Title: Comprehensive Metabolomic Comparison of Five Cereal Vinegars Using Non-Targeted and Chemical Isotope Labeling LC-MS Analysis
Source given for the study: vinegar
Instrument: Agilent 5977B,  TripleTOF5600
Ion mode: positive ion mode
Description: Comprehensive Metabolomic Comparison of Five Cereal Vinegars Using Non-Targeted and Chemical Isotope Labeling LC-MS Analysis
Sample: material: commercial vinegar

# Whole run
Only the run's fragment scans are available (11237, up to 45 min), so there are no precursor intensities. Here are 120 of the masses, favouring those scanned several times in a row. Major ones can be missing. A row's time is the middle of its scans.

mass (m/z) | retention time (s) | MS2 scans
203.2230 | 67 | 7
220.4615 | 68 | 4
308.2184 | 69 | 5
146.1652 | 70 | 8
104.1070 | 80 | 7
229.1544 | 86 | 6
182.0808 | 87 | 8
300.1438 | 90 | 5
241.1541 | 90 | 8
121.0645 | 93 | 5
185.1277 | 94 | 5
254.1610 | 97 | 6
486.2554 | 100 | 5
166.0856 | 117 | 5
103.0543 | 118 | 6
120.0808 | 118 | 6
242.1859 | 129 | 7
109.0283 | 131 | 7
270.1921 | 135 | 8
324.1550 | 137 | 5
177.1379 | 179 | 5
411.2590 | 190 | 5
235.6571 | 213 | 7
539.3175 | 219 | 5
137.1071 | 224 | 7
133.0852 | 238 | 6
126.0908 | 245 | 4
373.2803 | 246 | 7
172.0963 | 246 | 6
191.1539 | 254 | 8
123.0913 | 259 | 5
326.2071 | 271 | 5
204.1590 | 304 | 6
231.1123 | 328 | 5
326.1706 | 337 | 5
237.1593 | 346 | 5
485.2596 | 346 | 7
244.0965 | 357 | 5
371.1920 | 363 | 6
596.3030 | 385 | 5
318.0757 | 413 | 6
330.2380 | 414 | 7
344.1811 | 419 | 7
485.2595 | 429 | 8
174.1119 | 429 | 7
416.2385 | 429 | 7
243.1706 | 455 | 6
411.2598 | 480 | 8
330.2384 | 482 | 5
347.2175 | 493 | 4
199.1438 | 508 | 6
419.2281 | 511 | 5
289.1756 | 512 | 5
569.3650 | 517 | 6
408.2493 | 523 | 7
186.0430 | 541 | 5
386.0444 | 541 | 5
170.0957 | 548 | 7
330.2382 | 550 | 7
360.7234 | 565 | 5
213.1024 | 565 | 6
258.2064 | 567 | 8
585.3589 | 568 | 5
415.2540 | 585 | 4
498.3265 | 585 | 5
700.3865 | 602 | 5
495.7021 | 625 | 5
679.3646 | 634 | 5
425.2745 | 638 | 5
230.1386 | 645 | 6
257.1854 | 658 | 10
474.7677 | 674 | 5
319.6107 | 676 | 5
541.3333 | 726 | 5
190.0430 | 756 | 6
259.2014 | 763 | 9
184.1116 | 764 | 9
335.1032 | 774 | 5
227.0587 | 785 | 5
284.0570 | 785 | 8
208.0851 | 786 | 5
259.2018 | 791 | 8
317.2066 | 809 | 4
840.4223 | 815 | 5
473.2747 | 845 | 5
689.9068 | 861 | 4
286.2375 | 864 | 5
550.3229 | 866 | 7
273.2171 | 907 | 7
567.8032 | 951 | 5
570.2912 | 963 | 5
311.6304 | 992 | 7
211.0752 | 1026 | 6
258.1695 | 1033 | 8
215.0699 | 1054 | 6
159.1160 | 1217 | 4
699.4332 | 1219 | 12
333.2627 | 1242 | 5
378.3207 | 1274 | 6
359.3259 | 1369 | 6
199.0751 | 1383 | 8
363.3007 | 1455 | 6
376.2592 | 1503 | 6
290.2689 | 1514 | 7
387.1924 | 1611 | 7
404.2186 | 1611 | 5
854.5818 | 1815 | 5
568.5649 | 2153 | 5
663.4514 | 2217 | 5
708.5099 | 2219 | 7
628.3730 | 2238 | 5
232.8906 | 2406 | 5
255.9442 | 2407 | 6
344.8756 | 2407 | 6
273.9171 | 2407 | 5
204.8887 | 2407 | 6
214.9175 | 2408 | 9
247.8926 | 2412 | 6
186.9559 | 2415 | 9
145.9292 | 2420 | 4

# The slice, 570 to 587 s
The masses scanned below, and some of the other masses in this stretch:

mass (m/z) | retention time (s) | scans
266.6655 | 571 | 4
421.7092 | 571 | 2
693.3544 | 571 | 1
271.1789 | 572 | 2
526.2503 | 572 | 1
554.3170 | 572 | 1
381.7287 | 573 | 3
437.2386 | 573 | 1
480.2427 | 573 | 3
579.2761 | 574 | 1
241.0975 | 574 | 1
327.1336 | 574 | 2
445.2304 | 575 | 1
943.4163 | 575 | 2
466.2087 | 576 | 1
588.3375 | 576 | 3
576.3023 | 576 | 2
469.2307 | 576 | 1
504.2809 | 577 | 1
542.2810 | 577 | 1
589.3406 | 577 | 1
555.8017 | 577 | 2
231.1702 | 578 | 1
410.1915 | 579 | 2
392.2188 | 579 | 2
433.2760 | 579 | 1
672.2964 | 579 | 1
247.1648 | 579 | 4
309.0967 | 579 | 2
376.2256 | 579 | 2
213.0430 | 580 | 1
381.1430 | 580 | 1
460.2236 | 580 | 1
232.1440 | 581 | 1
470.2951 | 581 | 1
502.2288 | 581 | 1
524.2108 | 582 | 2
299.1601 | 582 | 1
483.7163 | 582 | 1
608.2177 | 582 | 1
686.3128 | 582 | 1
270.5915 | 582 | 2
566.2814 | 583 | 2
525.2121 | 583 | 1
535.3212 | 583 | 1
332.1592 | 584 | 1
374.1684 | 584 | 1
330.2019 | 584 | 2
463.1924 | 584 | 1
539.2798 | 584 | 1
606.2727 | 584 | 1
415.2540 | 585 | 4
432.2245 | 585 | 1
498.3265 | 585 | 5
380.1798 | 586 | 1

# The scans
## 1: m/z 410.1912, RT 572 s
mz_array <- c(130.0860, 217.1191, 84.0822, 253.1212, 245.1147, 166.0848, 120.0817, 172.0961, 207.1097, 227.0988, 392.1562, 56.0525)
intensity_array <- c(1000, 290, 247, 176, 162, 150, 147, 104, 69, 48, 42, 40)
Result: Likely formula C19H27N3O7 ([M+H]+, ion C19H28N3O7+).
Peaks:
120.0817 C8H10N+
130.0860 C6H12NO2+
172.0961 C8H14NO3+
217.1191 C9H17N2O4+ (C10H11NO3 lost)
245.1147 C10H17N2O5+ (C9H11NO2 lost)
253.1212 C17H17O2+

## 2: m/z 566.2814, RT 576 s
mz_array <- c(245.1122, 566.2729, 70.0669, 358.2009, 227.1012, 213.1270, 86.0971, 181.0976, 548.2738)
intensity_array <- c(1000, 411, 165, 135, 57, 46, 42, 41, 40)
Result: Ion C29H38FN7O2P+; neutral C29H37FN7O2P, RDBE 15; structure open.
Peaks:
245.1122 C12H19FO2P+

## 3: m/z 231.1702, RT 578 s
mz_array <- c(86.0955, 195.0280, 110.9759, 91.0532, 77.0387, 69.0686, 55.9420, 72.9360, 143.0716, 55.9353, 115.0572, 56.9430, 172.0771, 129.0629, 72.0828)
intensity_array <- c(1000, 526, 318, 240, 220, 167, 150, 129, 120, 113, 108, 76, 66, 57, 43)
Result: Best ion formula, uncertain: C11H23N2O3+. Possibly formed in the source.

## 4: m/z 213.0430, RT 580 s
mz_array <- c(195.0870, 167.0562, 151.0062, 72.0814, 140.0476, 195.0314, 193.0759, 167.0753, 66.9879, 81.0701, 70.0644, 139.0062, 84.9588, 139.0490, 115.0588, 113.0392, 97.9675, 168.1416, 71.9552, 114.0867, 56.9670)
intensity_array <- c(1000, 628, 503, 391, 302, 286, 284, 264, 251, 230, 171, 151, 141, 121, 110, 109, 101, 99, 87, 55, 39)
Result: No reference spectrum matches. Formula: undetermined. Small ions: 81.0701 C6H9+, 70.0644 C4H8N+. Often a marker: 70.0644 (proline immonium); isomers are possible.

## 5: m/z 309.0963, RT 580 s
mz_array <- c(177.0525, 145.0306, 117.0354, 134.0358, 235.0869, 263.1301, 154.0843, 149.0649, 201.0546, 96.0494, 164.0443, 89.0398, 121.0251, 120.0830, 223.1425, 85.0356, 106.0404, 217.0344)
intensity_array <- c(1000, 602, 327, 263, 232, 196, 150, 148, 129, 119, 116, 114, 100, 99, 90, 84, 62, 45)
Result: Ion formula C15H17O7+; adduct and structure open. A better scan would help confirm this. Some main peaks are unassigned, so the spectrum may be mixed.

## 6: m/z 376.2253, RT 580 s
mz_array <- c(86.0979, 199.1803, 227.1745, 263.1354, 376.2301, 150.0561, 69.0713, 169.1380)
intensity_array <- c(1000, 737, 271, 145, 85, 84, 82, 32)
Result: Ion formula C17H34N3O4S+; adduct and structure open.
Peaks:
150.0561 C8H8NO2+
199.1803 C11H23N2O+ (C6H11NO3S lost)
227.1745 C12H23N2O2+ (C5H11NO2S lost)
263.1354 C15H21NOS+•
376.2301 C17H34N3O4S+ (precursor)

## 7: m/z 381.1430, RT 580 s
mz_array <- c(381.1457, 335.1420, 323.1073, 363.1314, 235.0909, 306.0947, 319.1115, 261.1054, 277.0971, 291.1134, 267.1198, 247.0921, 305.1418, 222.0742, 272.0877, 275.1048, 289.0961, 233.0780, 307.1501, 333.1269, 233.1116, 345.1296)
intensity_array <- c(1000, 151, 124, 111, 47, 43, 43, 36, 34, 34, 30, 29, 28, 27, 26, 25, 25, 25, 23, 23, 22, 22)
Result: Best ion formula, uncertain: C21H21N2O5+. A better scan would help confirm this.

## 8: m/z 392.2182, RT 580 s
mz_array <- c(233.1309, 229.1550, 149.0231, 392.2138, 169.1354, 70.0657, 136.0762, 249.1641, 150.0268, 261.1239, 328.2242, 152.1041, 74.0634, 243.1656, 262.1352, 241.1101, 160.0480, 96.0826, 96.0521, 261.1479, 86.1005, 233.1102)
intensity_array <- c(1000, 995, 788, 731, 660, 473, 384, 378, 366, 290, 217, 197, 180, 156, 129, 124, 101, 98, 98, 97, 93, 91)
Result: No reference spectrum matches. Formula: undetermined. Small ions: 70.0657 C4H8N+. Often a marker: 70.0657 (proline immonium); isomers are possible.

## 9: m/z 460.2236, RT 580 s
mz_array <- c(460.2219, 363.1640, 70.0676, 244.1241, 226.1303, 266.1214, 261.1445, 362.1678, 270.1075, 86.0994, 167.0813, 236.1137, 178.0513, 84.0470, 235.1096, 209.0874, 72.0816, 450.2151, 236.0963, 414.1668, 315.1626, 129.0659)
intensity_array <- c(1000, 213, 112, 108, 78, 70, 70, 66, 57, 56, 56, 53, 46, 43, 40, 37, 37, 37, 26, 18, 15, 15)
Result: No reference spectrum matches. Formula: undetermined. Small ions: 129.0659 C5H9N2O2+, 72.0816 C4H10N+.

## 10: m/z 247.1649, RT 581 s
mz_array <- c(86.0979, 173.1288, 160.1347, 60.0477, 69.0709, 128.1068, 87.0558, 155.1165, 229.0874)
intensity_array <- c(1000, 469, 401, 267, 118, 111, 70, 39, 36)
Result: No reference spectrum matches. Formula: undetermined. Small ions: 87.0558 C3H7N2O+, 69.0709 C5H9+.

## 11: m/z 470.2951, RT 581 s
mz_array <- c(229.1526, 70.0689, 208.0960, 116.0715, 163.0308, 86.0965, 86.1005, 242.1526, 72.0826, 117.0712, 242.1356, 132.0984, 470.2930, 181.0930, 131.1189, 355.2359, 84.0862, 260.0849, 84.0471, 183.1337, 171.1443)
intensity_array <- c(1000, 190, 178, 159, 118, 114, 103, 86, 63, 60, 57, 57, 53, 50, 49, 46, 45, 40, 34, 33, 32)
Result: Best ion formula, uncertain: C22H40N5O6+.
Possible structures for C22H39N5O6 [M+H]+ (probability):
Gln-Leu-Leu-Pro, CC(C)CC(NC(=O)C(N)CCC(N)=O)C(=O)NC(CC(C)C)C(=O)N1CCCC1C(=O)O 9%
CCC(C)C(NC(=O)C1CCCN1C(=O)C(CCC(N)=O)NC(=O)C(N)CC(C)C)C(=O)O 5%
none of these 86%
Peaks:
86.0965 C5H12N+
116.0715 C5H10NO2+
117.0712 C9H9+
131.1189 C6H15N2O+
181.0930 C4H13N4O4+
242.1356 C7H20N3O6+
470.2930 C22H40N5O6+ (precursor)

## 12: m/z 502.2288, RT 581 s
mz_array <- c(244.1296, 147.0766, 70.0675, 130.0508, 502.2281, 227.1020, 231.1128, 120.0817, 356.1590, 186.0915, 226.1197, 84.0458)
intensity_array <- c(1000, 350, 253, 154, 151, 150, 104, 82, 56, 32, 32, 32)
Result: Likely NC(=O)CCC(NC(=O)C1CCCN1C(=O)C(Cc1ccccc1)NC(=O)C1CCC(=O)N1)C(=O)O or a close isomer (C24H31N5O7, [M+H]+). Class: Polypeptides.
Peaks:
120.0817 C8H10N+
130.0508 C5H8NO3+
147.0766 C5H11N2O3+
227.1020 C10H15N2O4+
231.1128 C13H15N2O2+
244.1296 C10H18N3O4+
502.2281 C24H32N5O7+ (precursor)

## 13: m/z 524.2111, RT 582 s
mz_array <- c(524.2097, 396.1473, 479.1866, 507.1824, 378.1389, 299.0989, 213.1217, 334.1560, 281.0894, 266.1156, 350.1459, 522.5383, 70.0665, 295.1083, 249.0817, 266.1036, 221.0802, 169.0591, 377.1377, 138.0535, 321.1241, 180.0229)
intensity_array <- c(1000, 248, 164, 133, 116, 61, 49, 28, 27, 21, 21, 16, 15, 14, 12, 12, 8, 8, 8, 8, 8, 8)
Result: Elutes with scan 12, and the two masses fit one molecule, C24H31N5O7, as [M+H]+ there and [M+Na]+ here. Tentatively NC(=O)CCC(NC(=O)C1CCCN1C(=O)C(Cc1ccccc1)NC(=O)C1CCC(=O)N1)C(=O)O or a related isomer (C24H31N5O7, [M+Na]+). Another ion of the same compound would help confirm this.
Peaks:
213.1217 C8H18N2NaO3+
507.1824 C24H28N4NaO7+ (NH3 lost)
524.2097 C24H31N5NaO7+ (precursor)

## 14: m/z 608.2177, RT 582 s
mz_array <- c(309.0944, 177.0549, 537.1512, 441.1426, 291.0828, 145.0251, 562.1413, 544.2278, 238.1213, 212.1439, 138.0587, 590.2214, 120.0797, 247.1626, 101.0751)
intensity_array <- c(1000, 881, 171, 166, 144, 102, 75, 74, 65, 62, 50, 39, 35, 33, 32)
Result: Likely formula C25H34O16 ([M+NH4]+, ion C25H38NO16+).

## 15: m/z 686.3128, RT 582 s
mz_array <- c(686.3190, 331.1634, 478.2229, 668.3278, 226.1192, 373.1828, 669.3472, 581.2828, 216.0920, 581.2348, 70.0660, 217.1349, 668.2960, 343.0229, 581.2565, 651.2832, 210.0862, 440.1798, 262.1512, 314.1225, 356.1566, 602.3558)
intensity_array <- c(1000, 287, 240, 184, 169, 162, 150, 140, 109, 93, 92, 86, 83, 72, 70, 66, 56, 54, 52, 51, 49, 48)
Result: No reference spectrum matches. Formula: undetermined. Small ions: 70.0660 C4H8N+. Often a marker: 70.0660 (proline immonium); isomers are possible.

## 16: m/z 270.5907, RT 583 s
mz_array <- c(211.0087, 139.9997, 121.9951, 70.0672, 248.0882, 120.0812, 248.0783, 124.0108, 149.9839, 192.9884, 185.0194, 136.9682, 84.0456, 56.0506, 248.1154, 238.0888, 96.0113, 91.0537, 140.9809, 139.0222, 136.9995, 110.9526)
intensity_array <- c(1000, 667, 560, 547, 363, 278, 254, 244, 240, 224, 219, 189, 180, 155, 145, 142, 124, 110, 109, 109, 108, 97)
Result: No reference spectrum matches. Formula: undetermined. Small ions: 56.0506 C3H6N+.

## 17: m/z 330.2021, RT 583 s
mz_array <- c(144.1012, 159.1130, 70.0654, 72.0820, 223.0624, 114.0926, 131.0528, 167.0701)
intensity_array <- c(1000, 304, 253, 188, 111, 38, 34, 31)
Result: Likely formula C15H27N3O5 ([M+H]+, ion C15H28N3O5+). Class: Carboxylic acids and derivatives.
Possible structures for C15H27N3O5 [M+H]+ (probability):
CCOC(=O)C1CCCN1C(=O)C(NC(=O)C(N)CO)C(C)C (in silico) 15%
none of these 85%
Peaks:
70.0654 C4H8N+
72.0820 C4H10N+
144.1012 C7H14NO2+ (C8H14N2O3 lost)
159.1130 C7H15N2O2+ (C8H13NO3 lost)

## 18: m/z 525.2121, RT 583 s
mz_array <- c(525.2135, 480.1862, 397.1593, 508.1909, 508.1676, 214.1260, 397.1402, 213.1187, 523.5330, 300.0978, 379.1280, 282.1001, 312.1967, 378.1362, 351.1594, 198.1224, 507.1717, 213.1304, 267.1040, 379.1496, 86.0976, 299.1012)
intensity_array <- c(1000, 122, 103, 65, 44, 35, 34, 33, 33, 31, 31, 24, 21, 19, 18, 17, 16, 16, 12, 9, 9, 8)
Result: Best ion formula, uncertain: C30H29N4O5+.

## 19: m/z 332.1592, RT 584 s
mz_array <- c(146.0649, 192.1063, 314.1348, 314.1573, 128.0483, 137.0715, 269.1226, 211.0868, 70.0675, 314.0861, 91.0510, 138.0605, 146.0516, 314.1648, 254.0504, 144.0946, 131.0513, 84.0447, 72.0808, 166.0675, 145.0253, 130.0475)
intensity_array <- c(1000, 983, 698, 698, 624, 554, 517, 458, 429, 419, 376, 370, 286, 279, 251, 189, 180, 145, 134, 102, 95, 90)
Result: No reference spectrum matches. Formula: undetermined. Small ions: 84.0447 C4H6NO+, 72.0808 C4H10N+.

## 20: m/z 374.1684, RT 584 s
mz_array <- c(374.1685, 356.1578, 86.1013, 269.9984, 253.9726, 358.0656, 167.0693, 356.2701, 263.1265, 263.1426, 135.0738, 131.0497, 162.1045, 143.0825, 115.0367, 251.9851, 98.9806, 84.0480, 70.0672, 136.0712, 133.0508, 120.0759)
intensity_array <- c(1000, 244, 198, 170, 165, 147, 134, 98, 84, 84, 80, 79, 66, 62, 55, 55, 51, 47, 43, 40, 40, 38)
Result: Best ion formula, uncertain: C17H25N3NaO5+. Another ion of the same compound would help confirm this.

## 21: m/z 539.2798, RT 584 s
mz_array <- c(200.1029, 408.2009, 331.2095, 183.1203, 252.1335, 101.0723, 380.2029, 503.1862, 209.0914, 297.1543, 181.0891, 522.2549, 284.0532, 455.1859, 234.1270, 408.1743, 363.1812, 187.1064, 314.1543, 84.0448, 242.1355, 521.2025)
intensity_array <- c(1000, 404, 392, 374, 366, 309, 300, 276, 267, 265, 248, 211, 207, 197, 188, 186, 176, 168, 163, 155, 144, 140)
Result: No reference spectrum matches. Formula: undetermined. Precursor loses NH3 to 522.2549. Small ions: 84.0448 C4H6NO+. Often a marker: 84.0448 (glutamate or glutamine fragment); isomers are possible.

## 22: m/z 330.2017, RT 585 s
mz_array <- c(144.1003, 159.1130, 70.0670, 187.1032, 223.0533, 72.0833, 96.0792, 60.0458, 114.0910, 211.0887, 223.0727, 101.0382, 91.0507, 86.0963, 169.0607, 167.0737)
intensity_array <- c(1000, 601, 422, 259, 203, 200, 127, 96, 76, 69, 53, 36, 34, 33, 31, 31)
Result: Best ion formula, uncertain: C15H28N3O5+. A better scan would help confirm this. Some main peaks are unassigned, so the spectrum may be mixed.

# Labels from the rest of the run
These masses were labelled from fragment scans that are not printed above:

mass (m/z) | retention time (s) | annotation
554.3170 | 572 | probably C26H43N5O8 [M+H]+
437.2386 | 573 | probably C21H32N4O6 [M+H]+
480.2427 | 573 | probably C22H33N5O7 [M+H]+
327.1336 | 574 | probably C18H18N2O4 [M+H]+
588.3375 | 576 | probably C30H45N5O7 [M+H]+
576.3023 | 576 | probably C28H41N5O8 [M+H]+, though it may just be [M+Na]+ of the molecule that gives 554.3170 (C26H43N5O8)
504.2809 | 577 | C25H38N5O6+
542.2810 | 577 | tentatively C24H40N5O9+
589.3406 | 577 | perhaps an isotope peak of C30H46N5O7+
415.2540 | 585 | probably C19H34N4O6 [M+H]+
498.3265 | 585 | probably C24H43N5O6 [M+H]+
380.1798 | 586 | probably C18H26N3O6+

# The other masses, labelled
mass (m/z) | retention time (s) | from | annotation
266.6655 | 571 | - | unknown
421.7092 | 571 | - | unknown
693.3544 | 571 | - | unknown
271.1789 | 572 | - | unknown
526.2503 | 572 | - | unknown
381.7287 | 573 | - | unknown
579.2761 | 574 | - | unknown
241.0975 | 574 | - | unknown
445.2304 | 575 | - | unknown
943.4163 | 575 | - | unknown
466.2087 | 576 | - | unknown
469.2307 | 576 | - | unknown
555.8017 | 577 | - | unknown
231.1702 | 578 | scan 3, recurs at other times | tentatively C11H23N2O3+ (perhaps background, or a peak's tail)
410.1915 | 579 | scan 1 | probably C19H27N3O7 [M+H]+
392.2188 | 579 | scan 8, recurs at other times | unknown (perhaps background, or a peak's tail)
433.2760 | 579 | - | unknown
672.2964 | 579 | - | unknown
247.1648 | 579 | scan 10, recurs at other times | unknown (perhaps background, or a peak's tail)
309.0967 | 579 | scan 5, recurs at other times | probably C15H17O7+ (the spectrum may be mixed) (perhaps background, or a peak's tail)
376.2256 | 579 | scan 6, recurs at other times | C17H34N3O4S+ (perhaps background, or a peak's tail)
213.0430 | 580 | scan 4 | unknown
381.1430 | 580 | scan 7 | tentatively C21H21N2O5+
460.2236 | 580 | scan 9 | unknown
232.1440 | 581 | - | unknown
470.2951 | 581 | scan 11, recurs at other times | tentatively C22H40N5O6+ (perhaps background, or a peak's tail)
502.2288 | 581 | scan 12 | likely NC(=O)CCC(NC(=O)C1CCCN1C(=O)C(Cc1ccccc1)NC(=O)C1CCC(=O)N1)C(=O)O or an isomer, C24H31N5O7 [M+H]+
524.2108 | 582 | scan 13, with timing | probably [M+Na]+ of the molecule that gives 502.2288 (C24H31N5O7)
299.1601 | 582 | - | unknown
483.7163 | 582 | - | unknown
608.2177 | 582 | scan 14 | probably C25H34O16 [M+NH4]+
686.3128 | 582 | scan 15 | unknown
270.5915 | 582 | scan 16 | unknown
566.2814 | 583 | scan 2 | C29H38FN7O2P+
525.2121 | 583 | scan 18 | tentatively C30H29N4O5+
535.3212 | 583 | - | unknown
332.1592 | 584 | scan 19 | unknown
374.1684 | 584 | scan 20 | tentatively C17H25N3NaO5+
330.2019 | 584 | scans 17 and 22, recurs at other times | probably C15H27N3O5 [M+H]+ (perhaps background, or a peak's tail)
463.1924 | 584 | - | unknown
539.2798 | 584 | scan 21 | unknown
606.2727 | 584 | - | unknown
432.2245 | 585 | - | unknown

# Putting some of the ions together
- At 581 s, 2 masses probably come from one molecule, likely NC(=O)CCC(NC(=O)C1CCCN1C(=O)C(Cc1ccccc1)NC(=O)C1CCC(=O)N1)C(=O)O or an isomer (C24H31N5O7): 502.2288 [M+H]+ and 524.2108 [M+Na]+.